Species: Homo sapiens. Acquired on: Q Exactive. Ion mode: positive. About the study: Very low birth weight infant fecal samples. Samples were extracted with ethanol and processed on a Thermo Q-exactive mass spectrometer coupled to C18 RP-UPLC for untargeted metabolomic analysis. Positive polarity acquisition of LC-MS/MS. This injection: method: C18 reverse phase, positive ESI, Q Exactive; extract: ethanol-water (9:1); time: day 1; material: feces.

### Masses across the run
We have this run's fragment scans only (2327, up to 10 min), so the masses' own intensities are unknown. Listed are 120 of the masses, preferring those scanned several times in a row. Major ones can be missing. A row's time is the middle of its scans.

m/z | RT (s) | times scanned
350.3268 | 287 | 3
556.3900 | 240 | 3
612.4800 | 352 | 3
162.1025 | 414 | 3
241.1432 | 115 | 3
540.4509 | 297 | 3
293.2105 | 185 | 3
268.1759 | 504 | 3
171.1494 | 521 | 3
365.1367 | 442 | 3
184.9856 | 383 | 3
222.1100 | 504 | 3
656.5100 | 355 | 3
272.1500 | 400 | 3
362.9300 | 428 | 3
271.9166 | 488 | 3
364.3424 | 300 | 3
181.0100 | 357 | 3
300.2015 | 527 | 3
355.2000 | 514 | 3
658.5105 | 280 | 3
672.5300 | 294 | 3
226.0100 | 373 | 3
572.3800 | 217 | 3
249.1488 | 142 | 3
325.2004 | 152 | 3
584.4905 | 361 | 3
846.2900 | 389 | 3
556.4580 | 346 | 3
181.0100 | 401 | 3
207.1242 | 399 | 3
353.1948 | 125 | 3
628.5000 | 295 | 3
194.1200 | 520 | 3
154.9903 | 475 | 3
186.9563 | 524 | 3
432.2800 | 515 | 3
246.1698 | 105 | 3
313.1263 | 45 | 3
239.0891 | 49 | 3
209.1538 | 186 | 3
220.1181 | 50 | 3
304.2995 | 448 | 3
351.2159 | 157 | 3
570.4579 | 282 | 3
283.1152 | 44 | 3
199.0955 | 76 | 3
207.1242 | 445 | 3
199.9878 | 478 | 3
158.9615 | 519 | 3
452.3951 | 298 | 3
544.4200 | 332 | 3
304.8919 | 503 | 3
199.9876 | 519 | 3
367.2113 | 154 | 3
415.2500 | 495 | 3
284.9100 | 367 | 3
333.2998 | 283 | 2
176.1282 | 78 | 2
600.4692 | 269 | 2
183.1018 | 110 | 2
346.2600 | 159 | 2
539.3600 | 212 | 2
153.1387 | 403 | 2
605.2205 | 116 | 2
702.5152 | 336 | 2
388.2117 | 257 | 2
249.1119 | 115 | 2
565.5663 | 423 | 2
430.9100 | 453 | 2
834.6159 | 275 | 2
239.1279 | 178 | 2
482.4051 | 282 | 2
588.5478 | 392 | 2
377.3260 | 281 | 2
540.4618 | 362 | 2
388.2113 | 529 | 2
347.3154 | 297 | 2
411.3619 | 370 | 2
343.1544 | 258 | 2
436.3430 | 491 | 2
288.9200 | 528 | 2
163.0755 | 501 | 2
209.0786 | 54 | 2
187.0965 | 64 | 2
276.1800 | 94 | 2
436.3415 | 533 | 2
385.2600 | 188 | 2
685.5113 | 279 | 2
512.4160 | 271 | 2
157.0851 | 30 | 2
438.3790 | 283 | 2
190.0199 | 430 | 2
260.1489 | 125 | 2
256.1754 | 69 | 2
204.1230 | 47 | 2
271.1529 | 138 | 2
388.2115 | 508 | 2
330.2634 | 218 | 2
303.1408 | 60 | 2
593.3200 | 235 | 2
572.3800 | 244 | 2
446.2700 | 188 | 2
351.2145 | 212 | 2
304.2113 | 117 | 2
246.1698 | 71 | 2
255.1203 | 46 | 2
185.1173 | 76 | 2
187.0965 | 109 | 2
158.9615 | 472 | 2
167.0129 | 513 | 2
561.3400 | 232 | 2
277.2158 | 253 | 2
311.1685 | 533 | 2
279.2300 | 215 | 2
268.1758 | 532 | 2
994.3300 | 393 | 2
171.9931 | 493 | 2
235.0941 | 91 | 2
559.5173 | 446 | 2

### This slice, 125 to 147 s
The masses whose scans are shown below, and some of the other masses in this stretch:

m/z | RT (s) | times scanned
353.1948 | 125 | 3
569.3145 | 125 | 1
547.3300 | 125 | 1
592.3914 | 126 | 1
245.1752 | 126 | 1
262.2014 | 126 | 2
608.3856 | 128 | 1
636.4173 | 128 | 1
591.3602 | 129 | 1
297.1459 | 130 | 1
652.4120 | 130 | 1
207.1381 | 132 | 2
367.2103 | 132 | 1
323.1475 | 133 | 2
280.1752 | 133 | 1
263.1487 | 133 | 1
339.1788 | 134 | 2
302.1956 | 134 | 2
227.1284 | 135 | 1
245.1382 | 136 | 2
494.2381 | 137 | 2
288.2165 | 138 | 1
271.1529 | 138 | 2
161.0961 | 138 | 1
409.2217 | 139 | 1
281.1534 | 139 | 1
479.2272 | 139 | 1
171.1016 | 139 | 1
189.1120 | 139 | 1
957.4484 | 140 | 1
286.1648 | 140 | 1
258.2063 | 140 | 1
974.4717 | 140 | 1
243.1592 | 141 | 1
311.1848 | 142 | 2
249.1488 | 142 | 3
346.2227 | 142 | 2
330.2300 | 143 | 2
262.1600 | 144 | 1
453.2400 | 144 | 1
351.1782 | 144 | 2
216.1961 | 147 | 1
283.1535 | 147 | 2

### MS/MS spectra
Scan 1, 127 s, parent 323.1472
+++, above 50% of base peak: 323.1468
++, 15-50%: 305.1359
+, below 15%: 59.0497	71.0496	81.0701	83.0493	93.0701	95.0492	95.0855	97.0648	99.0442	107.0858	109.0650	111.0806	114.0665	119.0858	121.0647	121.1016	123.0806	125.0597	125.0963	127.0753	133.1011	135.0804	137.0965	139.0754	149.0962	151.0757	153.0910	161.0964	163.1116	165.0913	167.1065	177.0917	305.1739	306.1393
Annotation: C15H24NaO6+; most likely C15H24O6 as [M+Na]+. No structure assigned.
Annotated peaks:
323.1468 C15H24NaO6+ (precursor)
305.1359 C15H22NaO5+
177.0917 C11H13O2+
167.1065 C10H15O2+
165.0913 C10H13O2+
163.1116 C11H15O+
161.0964 C11H13O+
153.0910 C9H13O2+
151.0757 C9H11O2+
149.0962 C10H13O+
139.0754 C8H11O2+
137.0965 C9H13O+
135.0804 C9H11O+
133.1011 C10H13+
127.0753 C7H11O2+
125.0963 C8H13O+
125.0597 C7H9O2+
123.0806 C8H11O+
121.0647 C8H9O+
119.0858 C9H11+
111.0806 C7H11O+
109.0650 C7H9O+
107.0858 C8H11+
99.0442 C5H7O2+
97.0648 C6H9O+
95.0855 C7H11+
95.0492 C6H7O+
93.0701 C7H9+
83.0493 C5H7O+
81.0701 C6H9+
71.0496 C4H7O+
59.0497 C3H7O+

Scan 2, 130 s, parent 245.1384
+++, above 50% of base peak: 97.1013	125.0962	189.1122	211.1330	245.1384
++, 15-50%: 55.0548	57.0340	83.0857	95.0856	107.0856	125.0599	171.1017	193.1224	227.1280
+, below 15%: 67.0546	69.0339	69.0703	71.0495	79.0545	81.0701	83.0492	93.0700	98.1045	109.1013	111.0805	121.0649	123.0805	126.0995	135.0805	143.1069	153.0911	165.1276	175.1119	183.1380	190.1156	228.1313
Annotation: Composition C12H21O5+; not identified further.
Annotated peaks:
245.1384 C12H21O5+ (precursor)
227.1280 C12H19O4+
189.1122 C9H17O4+
183.1380 C11H19O2+
171.1017 C9H15O3+
165.1276 C11H17O+
153.0911 C9H13O2+
143.1069 C8H15O2+
135.0805 C9H11O+
125.0962 C8H13O+
125.0599 C7H9O2+
123.0805 C8H11O+
109.1013 C8H13+
107.0856 C8H11+
97.1013 C7H13+
95.0856 C7H11+
93.0700 C7H9+
83.0857 C6H11+
81.0701 C6H9+
79.0545 C6H7+
71.0495 C4H7O+
69.0703 C5H9+
69.0339 C4H5O+
67.0546 C5H7+
57.0340 C3H5O+
55.0548 C4H7+

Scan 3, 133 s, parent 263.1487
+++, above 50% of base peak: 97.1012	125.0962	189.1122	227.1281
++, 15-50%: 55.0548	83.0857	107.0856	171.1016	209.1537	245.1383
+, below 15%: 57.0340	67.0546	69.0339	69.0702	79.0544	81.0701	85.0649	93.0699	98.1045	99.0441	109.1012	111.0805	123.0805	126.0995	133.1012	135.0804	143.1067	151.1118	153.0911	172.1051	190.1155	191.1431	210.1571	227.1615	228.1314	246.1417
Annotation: Tentative: MG 9:1;O2 (C12H22O6, [M+H]+). Only the carbons, unsaturation and extra oxygens of the chain are known. Compound class: monoacylglycerol.
Annotated peaks:
245.1383 C12H21O5+
227.1281 C12H19O4+
189.1122 C9H17O4+
171.1016 C9H15O3+
153.0911 C9H13O2+
143.1067 C8H15O2+
135.0804 C9H11O+
125.0962 C8H13O+
111.0805 C7H11O+
109.1012 C8H13+
107.0856 C8H11+
97.1012 C7H13+
93.0699 C7H9+
83.0857 C6H11+
81.0701 C6H9+
79.0544 C6H7+
69.0702 C5H9+
69.0339 C4H5O+
67.0546 C5H7+
57.0340 C3H5O+
55.0548 C4H7+

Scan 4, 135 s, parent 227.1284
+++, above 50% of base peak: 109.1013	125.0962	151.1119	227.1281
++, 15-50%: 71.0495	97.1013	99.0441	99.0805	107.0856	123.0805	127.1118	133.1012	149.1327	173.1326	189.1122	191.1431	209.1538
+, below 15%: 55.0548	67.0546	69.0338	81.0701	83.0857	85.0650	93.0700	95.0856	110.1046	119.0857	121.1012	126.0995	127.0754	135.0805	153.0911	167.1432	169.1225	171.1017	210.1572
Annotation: Comes out with scan 3, and together they fit one molecule, C12H22O6, as [M+H]+ there and [M+H-2H2O]+ here. The ion is then C12H19O4+.
Annotated peaks:
227.1281 C12H19O4+ (precursor)
189.1122 C9H17O4+
171.1017 C9H15O3+
169.1225 C10H17O2+
153.0911 C9H13O2+
151.1119 C10H15O+
149.1327 C11H17+
135.0805 C9H11O+
133.1012 C10H13+
127.1118 C8H15O+
127.0754 C7H11O2+
125.0962 C8H13O+
123.0805 C8H11O+
119.0857 C9H11+
109.1013 C8H13+
107.0856 C8H11+
99.0805 C6H11O+
99.0441 C5H7O2+
97.1013 C7H13+
95.0856 C7H11+
93.0700 C7H9+
85.0650 C5H9O+
83.0857 C6H11+
81.0701 C6H9+
71.0495 C4H7O+
69.0338 C4H5O+
67.0546 C5H7+
55.0548 C4H7+

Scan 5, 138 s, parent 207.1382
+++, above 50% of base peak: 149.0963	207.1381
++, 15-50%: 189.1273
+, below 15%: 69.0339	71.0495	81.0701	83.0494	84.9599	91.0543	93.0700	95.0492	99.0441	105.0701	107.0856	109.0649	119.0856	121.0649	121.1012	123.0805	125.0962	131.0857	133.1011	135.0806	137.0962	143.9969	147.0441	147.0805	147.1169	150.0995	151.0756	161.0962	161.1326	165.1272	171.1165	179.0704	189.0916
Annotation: Composition C13H19O2+; not identified further.
Annotated peaks:
207.1381 C13H19O2+ (precursor)
189.1273 C13H17O+
165.1272 C11H17O+
161.1326 C12H17+
161.0962 C11H13O+
151.0756 C9H11O2+
149.0963 C10H13O+
147.1169 C11H15+
147.0805 C10H11O+
137.0962 C9H13O+
133.1011 C10H13+
131.0857 C10H11+
125.0962 C8H13O+
123.0805 C8H11O+
121.0649 C8H9O+
119.0856 C9H11+
109.0649 C7H9O+
107.0856 C8H11+
105.0701 C8H9+
99.0441 C5H7O2+
93.0700 C7H9+
91.0543 C7H7+
83.0494 C5H7O+
71.0495 C4H7O+
69.0339 C4H5O+

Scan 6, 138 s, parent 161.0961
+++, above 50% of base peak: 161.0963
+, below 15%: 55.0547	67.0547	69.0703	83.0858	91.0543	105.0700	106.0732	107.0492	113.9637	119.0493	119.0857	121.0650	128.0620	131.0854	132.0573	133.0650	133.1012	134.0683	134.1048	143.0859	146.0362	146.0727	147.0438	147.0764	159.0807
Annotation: Composition C11H13O+; not identified further.
Annotated peaks:
161.0963 C11H13O+ (precursor)
146.0727 C10H10O+•
143.0859 C11H11+
133.1012 C10H13+
133.0650 C9H9O+
132.0573 C9H8O+•
131.0854 C10H11+
121.0650 C8H9O+
119.0857 C9H11+
119.0493 C8H7O+
107.0492 C7H7O+
105.0700 C8H9+
91.0543 C7H7+
69.0703 C5H9+
67.0547 C5H7+
55.0547 C4H7+

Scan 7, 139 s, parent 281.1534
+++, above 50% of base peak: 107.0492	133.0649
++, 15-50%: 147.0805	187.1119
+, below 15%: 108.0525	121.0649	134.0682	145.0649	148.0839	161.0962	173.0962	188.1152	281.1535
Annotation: Composition C19H21O2+; not identified further.
Annotated peaks:
281.1535 C19H21O2+ (precursor)
187.1119 C13H15O+
161.0962 C11H13O+
147.0805 C10H11O+
145.0649 C10H9O+
133.0649 C9H9O+
121.0649 C8H9O+
107.0492 C7H7O+

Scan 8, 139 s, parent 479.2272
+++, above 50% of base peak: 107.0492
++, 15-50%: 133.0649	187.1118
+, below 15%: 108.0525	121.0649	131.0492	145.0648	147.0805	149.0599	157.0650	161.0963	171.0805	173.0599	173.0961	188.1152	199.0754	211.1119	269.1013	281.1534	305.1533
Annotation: [M+H]+ of C25H34O9; a weak lead is OCC1OC(OC(CCc2ccc(O)cc2)CC(O)CCc2ccc(O)cc2)C(O)C(O)C1O or something close to it.
Annotated peaks:
281.1534 C19H21O2+
187.1118 C13H15O+
173.0599 C11H9O2+
161.0963 C11H13O+
157.0650 C11H9O+
149.0599 C9H9O2+
147.0805 C10H11O+
145.0648 C10H9O+
133.0649 C9H9O+
131.0492 C9H7O+
107.0492 C7H7O+
Chance of each structure for C25H34O9 [M+H]+:
OCC1OC(OC(CCc2ccc(O)cc2)CC(O)CCc2ccc(O)cc2)C(O)C(O)C1O 19%
other 81%

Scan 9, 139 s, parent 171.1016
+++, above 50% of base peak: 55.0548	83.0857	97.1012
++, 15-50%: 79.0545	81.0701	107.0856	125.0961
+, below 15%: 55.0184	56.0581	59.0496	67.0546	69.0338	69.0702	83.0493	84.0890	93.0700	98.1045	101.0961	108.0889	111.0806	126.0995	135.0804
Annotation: Composition C9H15O3+; not identified further. Likely class: Lactones.
Annotated peaks:
125.0961 C8H13O+
107.0856 C8H11+
97.1012 C7H13+
93.0700 C7H9+
83.0857 C6H11+
83.0493 C5H7O+
81.0701 C6H9+
79.0545 C6H7+
69.0702 C5H9+
69.0338 C4H5O+
67.0546 C5H7+
55.0548 C4H7+
55.0184 C3H3O+

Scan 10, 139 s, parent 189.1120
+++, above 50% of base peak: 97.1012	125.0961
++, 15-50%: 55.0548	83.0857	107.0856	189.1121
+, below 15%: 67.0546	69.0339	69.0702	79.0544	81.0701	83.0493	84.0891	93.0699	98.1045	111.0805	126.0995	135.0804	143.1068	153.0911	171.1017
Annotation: Level 2: Azelaic acid | C9H16O4 | [M+H]+ | O=C(O)CCCCCCCC(=O)O. (Lipids and lipid-like molecules > Fatty Acyls).
Annotated peaks:
189.1121 C9H17O4+ (precursor)
171.1017 C9H15O3+
153.0911 C9H13O2+
143.1068 C8H15O2+
135.0804 C9H11O+
125.0961 C8H13O+
111.0805 C7H11O+
107.0856 C8H11+
97.1012 C7H13+
93.0699 C7H9+
83.0857 C6H11+
83.0493 C5H7O+
81.0701 C6H9+
79.0544 C6H7+
69.0702 C5H9+
69.0339 C4H5O+
67.0546 C5H7+
55.0548 C4H7+

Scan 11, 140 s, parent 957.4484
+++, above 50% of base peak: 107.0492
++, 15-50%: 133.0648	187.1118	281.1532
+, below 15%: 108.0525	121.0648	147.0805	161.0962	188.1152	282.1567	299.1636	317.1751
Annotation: Comes out with scan 8, and together they fit one molecule, C25H34O9, as [M+H]+ there and [2M+H]+ here. So this ion is probably C50H69O18+.
Annotated peaks:
299.1636 C19H23O3+
281.1532 C19H21O2+
187.1118 C13H15O+
161.0962 C11H13O+
147.0805 C10H11O+
133.0648 C9H9O+
107.0492 C7H7O+

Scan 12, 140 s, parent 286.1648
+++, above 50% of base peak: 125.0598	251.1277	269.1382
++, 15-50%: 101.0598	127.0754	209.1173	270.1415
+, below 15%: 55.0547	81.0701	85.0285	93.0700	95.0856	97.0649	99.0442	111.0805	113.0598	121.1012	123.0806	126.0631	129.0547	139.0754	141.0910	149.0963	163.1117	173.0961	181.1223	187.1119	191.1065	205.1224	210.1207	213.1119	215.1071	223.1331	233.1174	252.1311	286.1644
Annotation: C14H24NO5+; most likely C14H20O5 as [M+NH4]+. No structure assigned.
Annotated peaks:
286.1644 C14H24NO5+ (precursor)
269.1382 C14H21O5+
251.1277 C14H19O4+
233.1174 C14H17O3+
215.1071 C14H15O2+
209.1173 C12H17O3+
205.1224 C13H17O2+
191.1065 C12H15O2+
187.1119 C13H15O+
141.0910 C8H13O2+
139.0754 C8H11O2+
129.0547 C6H9O3+
127.0754 C7H11O2+
125.0598 C7H9O2+
123.0806 C8H11O+
113.0598 C6H9O2+
111.0805 C7H11O+
101.0598 C5H9O2+
99.0442 C5H7O2+
97.0649 C6H9O+
95.0856 C7H11+
Chance of each structure for C14H20O5 [M+NH4]+:
CC1(C2CCC(C3(C)CCC(=O)O3)O2)CCC(=O)O1 47%
other 53%

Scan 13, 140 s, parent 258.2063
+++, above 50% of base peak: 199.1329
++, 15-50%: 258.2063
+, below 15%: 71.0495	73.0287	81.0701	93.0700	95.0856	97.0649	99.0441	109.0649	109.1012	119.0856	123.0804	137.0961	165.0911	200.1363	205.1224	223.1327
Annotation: Composition C14H28NO3+; not identified further.
Annotated peaks:
258.2063 C14H28NO3+ (precursor)
199.1329 C11H19O3+
99.0441 C5H7O2+
97.0649 C6H9O+
81.0701 C6H9+
Chance of each structure for C14H28NO3 [M]+:
CC(=O)CCCCCCC(=O)OCC[N+](C)(C)C (in silico) 12%
C[N+](C)(C)CCOC(=O)CCCCCCCC=O (in silico) 5%
other 83%

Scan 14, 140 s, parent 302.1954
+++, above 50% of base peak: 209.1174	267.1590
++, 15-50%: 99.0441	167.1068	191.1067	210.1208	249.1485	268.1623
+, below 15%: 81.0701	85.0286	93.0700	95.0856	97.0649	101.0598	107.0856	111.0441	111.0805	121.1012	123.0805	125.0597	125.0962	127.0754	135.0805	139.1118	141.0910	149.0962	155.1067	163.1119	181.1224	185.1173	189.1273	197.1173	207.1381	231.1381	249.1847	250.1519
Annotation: C15H28NO5+; most likely C15H24O5 as [M+NH4]+. No structure assigned.
Annotated peaks:
267.1590 C15H23O4+
249.1485 C15H21O3+
231.1381 C15H19O2+
209.1174 C12H17O3+
207.1381 C13H19O2+
197.1173 C11H17O3+
191.1067 C12H15O2+
189.1273 C13H17O+
185.1173 C10H17O3+
181.1224 C11H17O2+
167.1068 C10H15O2+
163.1119 C11H15O+
155.1067 C9H15O2+
149.0962 C10H13O+
141.0910 C8H13O2+
139.1118 C9H15O+
135.0805 C9H11O+
127.0754 C7H11O2+
125.0962 C8H13O+
125.0597 C7H9O2+
123.0805 C8H11O+
111.0805 C7H11O+
111.0441 C6H7O2+
107.0856 C8H11+
101.0598 C5H9O2+
99.0441 C5H7O2+
97.0649 C6H9O+
95.0856 C7H11+
93.0700 C7H9+
85.0286 C4H5O2+
81.0701 C6H9+

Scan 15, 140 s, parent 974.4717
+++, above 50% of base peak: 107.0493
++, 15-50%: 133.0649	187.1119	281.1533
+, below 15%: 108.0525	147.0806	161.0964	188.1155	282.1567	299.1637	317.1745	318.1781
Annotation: Comes out with scan 8, and together they fit one molecule, C25H34O9, as [M+H]+ there and [2M+NH4]+ here. So this ion is probably C50H72NO18+.
Annotated peaks:
317.1745 C19H25O4+
299.1637 C19H23O3+
281.1533 C19H21O2+
187.1119 C13H15O+
161.0964 C11H13O+
147.0806 C10H11O+
133.0649 C9H9O+
107.0493 C7H7O+

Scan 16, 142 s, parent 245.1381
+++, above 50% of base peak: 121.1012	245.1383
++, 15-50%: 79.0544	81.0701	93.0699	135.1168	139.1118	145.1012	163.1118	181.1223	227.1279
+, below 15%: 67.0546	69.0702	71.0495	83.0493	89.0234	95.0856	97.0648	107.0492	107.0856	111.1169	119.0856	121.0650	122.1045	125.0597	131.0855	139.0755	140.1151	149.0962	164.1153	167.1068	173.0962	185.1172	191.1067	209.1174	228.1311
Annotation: Elutes with scan 3, and together they fit one molecule, C12H22O6, as [M+H]+ there and [M+H-H2O]+ here. The ion is then C12H21O5+.
Annotated peaks:
245.1383 C12H21O5+ (precursor)
227.1279 C12H19O4+
209.1174 C12H17O3+
191.1067 C12H15O2+
185.1172 C10H17O3+
181.1223 C11H17O2+
173.0962 C12H13O+
167.1068 C10H15O2+
163.1118 C11H15O+
149.0962 C10H13O+
145.1012 C11H13+
139.1118 C9H15O+
139.0755 C8H11O2+
135.1168 C10H15+
131.0855 C10H11+
125.0597 C7H9O2+
121.0650 C8H9O+
119.0856 C9H11+
111.1169 C8H15+
107.0856 C8H11+
107.0492 C7H7O+
97.0648 C6H9O+
95.0856 C7H11+
93.0699 C7H9+
89.0234 C3H5O3+
83.0493 C5H7O+
81.0701 C6H9+
79.0544 C6H7+
71.0495 C4H7O+
69.0702 C5H9+
67.0546 C5H7+

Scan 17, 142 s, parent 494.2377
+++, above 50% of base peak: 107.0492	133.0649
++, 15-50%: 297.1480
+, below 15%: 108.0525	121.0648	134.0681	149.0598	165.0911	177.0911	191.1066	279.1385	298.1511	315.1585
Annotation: 1,7-bis(4-hydroxyphenyl)-5-[(2R,3R,4S,5S,6R)-3,4,5-trihydroxy-6-(hydroxymethyl)oxan-2-yl]oxyheptan-3-one, C25H32O9, [M+NH4]+, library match (level 2). SMILES O=C(CCc1ccc(O)cc1)CC(CCc1ccc(O)cc1)OC1OC(CO)C(O)C(O)C1O Isomers are not excluded. Belongs to Phenylpropanoids and polyketides > Diarylheptanoids.
Annotated peaks:
315.1585 C19H23O4+
297.1480 C19H21O3+
191.1066 C12H15O2+
177.0911 C11H13O2+
165.0911 C10H13O2+
149.0598 C9H9O2+
133.0649 C9H9O+
121.0648 C8H9O+
107.0492 C7H7O+

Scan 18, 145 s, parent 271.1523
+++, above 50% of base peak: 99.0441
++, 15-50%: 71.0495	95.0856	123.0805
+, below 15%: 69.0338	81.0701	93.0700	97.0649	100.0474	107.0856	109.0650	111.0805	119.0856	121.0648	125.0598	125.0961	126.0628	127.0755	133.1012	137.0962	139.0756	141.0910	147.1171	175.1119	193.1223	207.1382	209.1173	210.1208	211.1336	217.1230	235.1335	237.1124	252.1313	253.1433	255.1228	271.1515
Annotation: Composition C14H23O5+; not identified further. This ion alone may not settle the call.
Annotated peaks:
271.1515 C14H23O5+ (precursor)
255.1228 C13H19O5+
237.1124 C13H17O4+
235.1335 C14H19O3+
193.1223 C12H17O2+
133.1012 C10H13+
125.0598 C7H9O2+
123.0805 C8H11O+
107.0856 C8H11+
99.0441 C5H7O2+
97.0649 C6H9O+
95.0856 C7H11+
93.0700 C7H9+
81.0701 C6H9+
71.0495 C4H7O+
69.0338 C4H5O+

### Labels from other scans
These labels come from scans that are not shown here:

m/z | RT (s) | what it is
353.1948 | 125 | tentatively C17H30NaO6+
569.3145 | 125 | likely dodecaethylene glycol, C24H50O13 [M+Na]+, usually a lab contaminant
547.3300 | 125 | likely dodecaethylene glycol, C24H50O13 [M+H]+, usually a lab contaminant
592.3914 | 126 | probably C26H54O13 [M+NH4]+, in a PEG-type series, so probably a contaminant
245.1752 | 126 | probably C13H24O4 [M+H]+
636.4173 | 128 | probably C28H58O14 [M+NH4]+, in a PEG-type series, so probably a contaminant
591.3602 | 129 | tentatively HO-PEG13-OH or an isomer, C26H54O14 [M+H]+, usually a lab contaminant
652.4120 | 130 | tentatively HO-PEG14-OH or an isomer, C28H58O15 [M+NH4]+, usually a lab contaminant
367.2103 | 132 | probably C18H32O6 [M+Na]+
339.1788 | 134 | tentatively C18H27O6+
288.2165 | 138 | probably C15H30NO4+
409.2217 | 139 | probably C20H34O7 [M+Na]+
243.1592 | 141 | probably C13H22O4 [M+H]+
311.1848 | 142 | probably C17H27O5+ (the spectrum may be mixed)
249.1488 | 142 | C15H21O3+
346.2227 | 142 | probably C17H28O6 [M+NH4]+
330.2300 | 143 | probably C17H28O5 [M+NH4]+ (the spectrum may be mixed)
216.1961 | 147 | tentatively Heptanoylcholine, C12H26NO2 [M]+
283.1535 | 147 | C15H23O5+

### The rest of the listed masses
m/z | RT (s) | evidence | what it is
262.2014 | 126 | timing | probably [M+NH4]+ of the molecule that gives 245.1752 (C13H24O4)
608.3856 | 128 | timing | probably [M+NH4]+ of the molecule that gives 591.3602 (tentatively HO-PEG13-OH or an isomer), usually a lab contaminant
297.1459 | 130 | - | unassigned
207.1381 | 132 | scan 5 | C13H19O2+
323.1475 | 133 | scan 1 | probably C15H24O6 [M+Na]+
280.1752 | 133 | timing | probably [M+NH4]+ of the molecule that gives 263.1487 (tentatively MG 9:1;O2 or an isomer)
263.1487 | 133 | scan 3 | tentatively MG 9:1;O2 or an isomer, C12H22O6 [M+H]+
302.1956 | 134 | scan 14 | probably C15H24O5 [M+NH4]+
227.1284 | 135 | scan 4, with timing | probably [M+H-2H2O]+ of the molecule that gives 263.1487 (tentatively MG 9:1;O2 or an isomer)
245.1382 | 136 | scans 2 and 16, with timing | probably [M+H-H2O]+ of the molecule that gives 263.1487 (tentatively MG 9:1;O2 or an isomer)
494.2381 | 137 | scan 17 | putatively 1,7-bis(4-hydroxyphenyl)-5-[(2R,3R,4S,5S,6R)-3,4,5-trihydroxy-6-(hydroxymethyl)oxan-2-yl]oxyheptan-3-one or an isomer, C25H32O9 [M+NH4]+
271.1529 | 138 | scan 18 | probably C14H23O5+
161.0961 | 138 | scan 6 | C11H13O+
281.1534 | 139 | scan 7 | C19H21O2+
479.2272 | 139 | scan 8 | tentatively OCC1OC(OC(CCc2ccc(O)cc2)CC(O)CCc2ccc(O)cc2)C(O)C(O)C1O or an isomer, C25H34O9 [M+H]+
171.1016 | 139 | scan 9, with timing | probably [M+H-H2O]+ of the molecule that gives 189.1120 (putatively Azelaic acid)
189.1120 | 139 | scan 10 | putatively Azelaic acid, C9H16O4 [M+H]+
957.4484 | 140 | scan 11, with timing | probably [2M+H]+ of the molecule that gives 479.2272 (C25H34O9)
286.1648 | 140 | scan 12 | probably C14H20O5 [M+NH4]+
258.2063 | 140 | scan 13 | C14H28NO3+
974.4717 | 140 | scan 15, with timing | probably [2M+NH4]+ of the molecule that gives 479.2272 (C25H34O9)
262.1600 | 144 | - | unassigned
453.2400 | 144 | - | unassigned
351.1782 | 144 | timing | probably [M+Na]+ of the molecule that gives 346.2227 (C17H28O6)

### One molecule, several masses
- At 126 s, 2 masses probably come from one molecule, C13H24O4: 245.1752 [M+H]+ and 262.2014 [M+NH4]+.
- At 129 s, 2 masses probably come from one molecule, tentatively HO-PEG13-OH or an isomer (C26H54O14), usually a lab contaminant: 591.3602 [M+H]+ and 608.3856 [M+NH4]+.
- At 133 s, 4 masses probably come from one molecule, tentatively MG 9:1;O2 or an isomer (C12H22O6): 263.1487 [M+H]+, 280.1752 [M+NH4]+, 245.1382 [M+H-H2O]+ and 227.1284 [M+H-2H2O]+.
- At 139 s, 3 masses probably come from one molecule, tentatively OCC1OC(OC(CCc2ccc(O)cc2)CC(O)CCc2ccc(O)cc2)C(O)C(O)C1O or an isomer (C25H34O9): 479.2272 [M+H]+, 957.4484 [2M+H]+ and 974.4717 [2M+NH4]+.
- At 139 s, 2 masses probably come from one molecule, putatively Azelaic acid (C9H16O4): 189.1120 [M+H]+ and 171.1016 [M+H-H2O]+.
- At 142 s, 2 masses probably come from one molecule, C17H28O6: 346.2227 [M+NH4]+ and 351.1782 [M+Na]+.